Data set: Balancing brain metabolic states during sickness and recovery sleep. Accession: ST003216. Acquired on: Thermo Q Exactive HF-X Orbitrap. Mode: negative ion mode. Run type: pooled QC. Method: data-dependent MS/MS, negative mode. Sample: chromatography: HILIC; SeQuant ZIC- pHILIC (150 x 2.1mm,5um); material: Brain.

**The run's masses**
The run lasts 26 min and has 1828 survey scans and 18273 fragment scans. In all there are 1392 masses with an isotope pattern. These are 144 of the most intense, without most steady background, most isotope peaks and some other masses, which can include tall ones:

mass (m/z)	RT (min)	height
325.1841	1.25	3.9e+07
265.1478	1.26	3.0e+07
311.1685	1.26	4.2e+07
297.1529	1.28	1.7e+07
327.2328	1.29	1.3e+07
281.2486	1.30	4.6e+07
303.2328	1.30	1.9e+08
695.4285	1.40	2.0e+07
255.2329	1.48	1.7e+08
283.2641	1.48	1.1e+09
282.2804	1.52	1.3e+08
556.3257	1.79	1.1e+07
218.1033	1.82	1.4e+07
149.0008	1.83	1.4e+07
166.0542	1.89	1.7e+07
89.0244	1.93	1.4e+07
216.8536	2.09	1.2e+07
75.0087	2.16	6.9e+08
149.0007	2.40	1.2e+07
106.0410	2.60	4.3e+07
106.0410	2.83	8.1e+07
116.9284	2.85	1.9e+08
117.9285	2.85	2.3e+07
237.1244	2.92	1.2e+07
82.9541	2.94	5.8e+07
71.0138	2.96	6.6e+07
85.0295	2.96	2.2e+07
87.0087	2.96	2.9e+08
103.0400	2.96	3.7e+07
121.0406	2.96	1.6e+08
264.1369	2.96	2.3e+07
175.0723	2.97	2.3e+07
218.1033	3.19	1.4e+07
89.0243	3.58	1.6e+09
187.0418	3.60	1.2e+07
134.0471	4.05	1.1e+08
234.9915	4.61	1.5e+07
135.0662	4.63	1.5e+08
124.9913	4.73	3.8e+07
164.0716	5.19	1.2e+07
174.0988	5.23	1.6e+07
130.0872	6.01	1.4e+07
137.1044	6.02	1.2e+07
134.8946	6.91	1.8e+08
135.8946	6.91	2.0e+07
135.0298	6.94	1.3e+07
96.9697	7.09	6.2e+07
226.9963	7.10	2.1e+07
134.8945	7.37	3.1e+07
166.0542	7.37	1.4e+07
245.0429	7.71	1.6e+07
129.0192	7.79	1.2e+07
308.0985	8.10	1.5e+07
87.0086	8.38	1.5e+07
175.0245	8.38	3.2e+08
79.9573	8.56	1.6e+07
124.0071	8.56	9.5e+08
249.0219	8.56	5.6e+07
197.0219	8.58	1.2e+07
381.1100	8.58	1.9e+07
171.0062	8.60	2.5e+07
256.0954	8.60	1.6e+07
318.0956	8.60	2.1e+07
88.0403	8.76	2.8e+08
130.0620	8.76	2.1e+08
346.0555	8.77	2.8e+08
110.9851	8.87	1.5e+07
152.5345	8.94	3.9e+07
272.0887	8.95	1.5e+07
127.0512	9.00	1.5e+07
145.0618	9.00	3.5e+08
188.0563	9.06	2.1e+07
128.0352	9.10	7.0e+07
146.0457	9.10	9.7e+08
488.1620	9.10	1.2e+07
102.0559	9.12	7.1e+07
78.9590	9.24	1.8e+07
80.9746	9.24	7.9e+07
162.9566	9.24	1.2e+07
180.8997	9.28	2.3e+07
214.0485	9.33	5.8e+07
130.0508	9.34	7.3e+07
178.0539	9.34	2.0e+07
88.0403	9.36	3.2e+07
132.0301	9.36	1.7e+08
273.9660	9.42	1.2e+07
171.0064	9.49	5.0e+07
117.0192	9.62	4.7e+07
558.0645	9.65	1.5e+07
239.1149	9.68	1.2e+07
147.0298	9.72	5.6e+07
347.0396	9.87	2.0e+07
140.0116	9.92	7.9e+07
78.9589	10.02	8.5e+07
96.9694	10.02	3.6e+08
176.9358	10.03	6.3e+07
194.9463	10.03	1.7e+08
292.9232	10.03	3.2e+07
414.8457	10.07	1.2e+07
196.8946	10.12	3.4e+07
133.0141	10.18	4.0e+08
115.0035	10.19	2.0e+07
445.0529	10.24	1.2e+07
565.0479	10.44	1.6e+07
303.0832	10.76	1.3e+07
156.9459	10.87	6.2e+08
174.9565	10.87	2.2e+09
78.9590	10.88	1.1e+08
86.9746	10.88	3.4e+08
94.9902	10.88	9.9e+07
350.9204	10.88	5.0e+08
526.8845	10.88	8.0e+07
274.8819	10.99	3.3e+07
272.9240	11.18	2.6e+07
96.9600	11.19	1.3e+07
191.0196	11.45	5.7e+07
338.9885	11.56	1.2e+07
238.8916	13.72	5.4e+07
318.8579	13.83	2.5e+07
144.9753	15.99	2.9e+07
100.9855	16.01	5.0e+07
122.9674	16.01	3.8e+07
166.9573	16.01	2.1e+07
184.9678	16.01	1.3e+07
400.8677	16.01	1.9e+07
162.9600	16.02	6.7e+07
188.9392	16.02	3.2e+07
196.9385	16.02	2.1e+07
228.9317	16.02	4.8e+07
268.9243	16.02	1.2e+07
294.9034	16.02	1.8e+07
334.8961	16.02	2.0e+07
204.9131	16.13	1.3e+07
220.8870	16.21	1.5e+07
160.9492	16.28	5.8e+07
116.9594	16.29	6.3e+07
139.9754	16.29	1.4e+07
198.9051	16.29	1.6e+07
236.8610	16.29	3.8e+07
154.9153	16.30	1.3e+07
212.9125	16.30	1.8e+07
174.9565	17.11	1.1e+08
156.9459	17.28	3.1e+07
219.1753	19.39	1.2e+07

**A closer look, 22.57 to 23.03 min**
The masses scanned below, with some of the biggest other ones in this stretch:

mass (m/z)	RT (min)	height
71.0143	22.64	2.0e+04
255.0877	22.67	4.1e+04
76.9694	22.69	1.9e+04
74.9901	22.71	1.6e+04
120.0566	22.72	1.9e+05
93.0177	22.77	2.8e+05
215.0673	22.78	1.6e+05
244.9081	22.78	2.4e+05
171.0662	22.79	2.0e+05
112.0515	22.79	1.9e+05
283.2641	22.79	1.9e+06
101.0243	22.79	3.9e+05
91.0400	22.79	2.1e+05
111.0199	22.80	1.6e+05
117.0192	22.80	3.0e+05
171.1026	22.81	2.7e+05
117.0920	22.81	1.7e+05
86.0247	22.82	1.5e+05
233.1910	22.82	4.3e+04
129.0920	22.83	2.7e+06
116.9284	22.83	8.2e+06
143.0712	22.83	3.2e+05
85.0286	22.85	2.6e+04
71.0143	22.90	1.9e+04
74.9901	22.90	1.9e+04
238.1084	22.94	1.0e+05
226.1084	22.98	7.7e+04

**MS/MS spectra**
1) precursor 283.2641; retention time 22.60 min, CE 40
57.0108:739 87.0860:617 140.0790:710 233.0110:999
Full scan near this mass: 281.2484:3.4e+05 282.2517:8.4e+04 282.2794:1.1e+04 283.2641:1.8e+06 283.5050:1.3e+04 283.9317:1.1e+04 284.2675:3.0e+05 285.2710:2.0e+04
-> The ion is C18H35O2-. Some main peaks are unassigned, so the spectrum may be mixed.

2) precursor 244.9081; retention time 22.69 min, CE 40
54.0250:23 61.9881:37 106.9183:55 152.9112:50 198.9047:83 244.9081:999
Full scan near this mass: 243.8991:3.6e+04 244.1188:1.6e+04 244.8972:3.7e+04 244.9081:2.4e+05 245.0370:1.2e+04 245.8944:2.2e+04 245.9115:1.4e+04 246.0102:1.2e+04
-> Reads as inorganic or metal-containing ion. (p = 0.80)

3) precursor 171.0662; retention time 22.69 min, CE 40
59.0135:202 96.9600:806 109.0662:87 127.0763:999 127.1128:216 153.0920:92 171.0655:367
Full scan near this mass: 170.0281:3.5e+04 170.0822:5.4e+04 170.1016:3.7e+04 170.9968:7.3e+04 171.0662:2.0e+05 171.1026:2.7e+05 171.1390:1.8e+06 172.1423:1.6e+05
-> The ion is C8H11O4-. (p = 0.96).
Assigned peaks:
- m/z 59.0135 C2H3O2-
- m/z 109.0662 C7H9O- (loss of CH2O3)
- m/z 127.0763 C7H11O2- (loss of CO2)
- m/z 171.0655 precursor

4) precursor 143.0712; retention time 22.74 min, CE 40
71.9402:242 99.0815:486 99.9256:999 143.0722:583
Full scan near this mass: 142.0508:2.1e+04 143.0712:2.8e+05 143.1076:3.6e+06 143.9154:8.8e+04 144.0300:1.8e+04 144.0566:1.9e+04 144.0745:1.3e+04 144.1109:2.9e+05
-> The ion is C7H11O3-. The spectrum may be mixed.

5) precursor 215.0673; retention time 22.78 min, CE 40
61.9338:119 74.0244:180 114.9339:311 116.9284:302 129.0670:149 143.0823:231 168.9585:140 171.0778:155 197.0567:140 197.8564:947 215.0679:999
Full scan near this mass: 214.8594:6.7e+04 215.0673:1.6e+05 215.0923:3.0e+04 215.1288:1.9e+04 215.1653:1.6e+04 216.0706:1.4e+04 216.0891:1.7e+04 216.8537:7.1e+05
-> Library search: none. No formula scored well. Losses from the precursor: H2O to 197.0567, CO2 to 171.0778, C3H2O3 to 129.0670.

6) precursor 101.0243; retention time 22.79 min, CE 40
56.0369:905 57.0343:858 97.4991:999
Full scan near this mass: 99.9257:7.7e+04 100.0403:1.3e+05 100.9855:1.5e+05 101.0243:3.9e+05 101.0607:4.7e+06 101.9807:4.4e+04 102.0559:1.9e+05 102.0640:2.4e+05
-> The ion is C4H5O3-. A better scan would help confirm this. The spectrum may be mixed.

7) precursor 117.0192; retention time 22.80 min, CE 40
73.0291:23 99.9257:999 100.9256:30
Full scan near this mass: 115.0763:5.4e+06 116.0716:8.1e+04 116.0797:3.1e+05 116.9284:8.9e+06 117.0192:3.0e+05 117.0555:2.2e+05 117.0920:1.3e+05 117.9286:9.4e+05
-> The ion is C4H5O4-. The spectrum may be mixed.

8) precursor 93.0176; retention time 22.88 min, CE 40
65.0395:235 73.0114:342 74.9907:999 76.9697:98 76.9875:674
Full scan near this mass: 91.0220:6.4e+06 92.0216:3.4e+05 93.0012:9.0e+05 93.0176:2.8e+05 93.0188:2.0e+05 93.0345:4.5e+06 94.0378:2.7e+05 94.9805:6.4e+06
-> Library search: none. No formula scored well. Losses from the precursor: HF to 73.0114. The spectrum may be mixed.

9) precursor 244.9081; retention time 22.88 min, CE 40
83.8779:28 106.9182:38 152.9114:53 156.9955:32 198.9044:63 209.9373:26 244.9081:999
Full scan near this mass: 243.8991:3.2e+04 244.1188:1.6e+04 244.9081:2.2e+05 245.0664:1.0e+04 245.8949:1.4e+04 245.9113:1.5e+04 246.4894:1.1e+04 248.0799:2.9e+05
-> Reads as inorganic or metal-containing ion. A better scan would help confirm this. (p = 0.78)

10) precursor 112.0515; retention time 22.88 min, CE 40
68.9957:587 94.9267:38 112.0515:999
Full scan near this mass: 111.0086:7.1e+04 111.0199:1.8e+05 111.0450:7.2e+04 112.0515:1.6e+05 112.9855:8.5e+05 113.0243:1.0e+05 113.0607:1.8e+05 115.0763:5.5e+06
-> The ion is C4H6N3O-. A better scan would help confirm this.

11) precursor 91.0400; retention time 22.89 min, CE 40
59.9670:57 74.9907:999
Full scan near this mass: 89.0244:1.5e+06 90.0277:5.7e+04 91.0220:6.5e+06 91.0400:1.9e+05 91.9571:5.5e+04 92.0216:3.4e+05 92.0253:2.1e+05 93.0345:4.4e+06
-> Ion formula probably C3H7O3-. A better scan would help confirm this. Some main peaks are unassigned, so the spectrum may be mixed. The spectrum may be mixed.

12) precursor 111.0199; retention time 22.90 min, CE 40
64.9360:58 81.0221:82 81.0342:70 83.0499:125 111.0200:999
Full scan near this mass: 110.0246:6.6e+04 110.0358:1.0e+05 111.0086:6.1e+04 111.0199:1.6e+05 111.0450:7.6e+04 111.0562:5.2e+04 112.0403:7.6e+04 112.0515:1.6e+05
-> C4H3N2O2-; most likely C4H4N2O2 as [M-H]-. No structure assigned. The spectrum may be mixed.

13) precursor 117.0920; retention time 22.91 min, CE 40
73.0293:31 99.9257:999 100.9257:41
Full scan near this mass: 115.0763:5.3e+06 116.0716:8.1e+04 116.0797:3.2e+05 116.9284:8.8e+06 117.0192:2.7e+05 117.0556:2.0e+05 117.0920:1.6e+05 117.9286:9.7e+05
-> Ion formula probably C6H13O2-. The spectrum may be mixed.

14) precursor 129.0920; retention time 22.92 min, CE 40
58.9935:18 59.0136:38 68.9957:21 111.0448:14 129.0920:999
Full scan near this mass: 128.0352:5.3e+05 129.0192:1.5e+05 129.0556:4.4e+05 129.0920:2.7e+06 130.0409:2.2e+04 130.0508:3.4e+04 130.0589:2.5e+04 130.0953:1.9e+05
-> C7H13O2-; most likely C7H14O2 as [M-H]-. No structure assigned.

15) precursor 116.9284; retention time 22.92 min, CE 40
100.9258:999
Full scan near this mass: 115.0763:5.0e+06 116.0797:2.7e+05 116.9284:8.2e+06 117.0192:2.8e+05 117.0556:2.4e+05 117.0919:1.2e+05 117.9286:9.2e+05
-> Reads as inorganic or metal-containing ion. (p = 0.80)

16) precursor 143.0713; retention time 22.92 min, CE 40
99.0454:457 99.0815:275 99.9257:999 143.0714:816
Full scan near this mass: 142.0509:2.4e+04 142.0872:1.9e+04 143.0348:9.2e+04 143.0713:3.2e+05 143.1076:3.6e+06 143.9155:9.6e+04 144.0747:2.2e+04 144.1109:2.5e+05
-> The ion is C7H11O3-. The spectrum may be mixed.

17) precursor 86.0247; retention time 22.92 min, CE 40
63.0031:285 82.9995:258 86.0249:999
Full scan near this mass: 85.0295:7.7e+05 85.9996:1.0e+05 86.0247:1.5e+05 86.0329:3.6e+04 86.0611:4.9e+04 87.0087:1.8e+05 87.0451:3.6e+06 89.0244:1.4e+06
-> The ion is C3H4NO2-. Another ion of the same compound would help confirm this. The spectrum may be mixed.

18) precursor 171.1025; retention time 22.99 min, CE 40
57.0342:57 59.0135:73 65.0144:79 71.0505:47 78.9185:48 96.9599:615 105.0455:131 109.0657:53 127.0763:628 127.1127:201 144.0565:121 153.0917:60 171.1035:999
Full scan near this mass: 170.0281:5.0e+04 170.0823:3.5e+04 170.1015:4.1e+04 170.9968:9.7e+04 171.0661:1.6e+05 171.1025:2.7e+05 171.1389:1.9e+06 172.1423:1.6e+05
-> Ion formula probably C9H15O3-. The spectrum may be mixed.

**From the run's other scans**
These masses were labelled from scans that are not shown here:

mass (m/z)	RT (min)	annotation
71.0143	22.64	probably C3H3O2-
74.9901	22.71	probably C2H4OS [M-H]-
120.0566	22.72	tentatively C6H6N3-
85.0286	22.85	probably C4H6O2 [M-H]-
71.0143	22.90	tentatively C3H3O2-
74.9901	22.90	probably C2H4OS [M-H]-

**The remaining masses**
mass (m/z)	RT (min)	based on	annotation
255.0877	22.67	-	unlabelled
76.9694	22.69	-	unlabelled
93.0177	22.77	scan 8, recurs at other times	unlabelled (perhaps background, or a peak's tail)
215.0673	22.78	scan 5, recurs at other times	unlabelled (perhaps background, or a peak's tail)
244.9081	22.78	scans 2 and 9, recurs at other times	probably an inorganic or metal-containing ion (perhaps background, or a peak's tail)
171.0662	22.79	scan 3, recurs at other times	C8H11O4- (perhaps background, or a peak's tail)
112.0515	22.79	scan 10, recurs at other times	probably C4H6N3O- (perhaps background, or a peak's tail)
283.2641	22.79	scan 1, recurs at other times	probably C18H35O2- (the spectrum may be mixed) (perhaps background, or a peak's tail)
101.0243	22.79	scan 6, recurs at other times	probably C4H5O3- (the spectrum may be mixed) (perhaps background, or a peak's tail)
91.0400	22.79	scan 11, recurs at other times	tentatively C3H7O3- (the spectrum may be mixed) (perhaps background, or a peak's tail)
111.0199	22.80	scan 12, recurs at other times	probably C4H4N2O2 [M-H]- (the spectrum may be mixed) (perhaps background, or a peak's tail)
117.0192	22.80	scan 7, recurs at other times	probably C4H5O4- (the spectrum may be mixed) (perhaps background, or a peak's tail)
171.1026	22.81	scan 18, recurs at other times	tentatively C9H15O3- (the spectrum may be mixed) (perhaps background, or a peak's tail)
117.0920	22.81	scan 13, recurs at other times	tentatively C6H13O2- (the spectrum may be mixed) (perhaps background, or a peak's tail)
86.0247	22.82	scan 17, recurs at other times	probably C3H4NO2- (the spectrum may be mixed) (perhaps background, or a peak's tail)
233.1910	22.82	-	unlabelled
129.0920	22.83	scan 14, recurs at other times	probably C7H14O2 [M-H]- (perhaps background, or a peak's tail)
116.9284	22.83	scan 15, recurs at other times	probably an inorganic or metal-containing ion (perhaps background, or a peak's tail)
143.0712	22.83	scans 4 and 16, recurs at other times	probably C7H11O3- (the spectrum may be mixed) (perhaps background, or a peak's tail)
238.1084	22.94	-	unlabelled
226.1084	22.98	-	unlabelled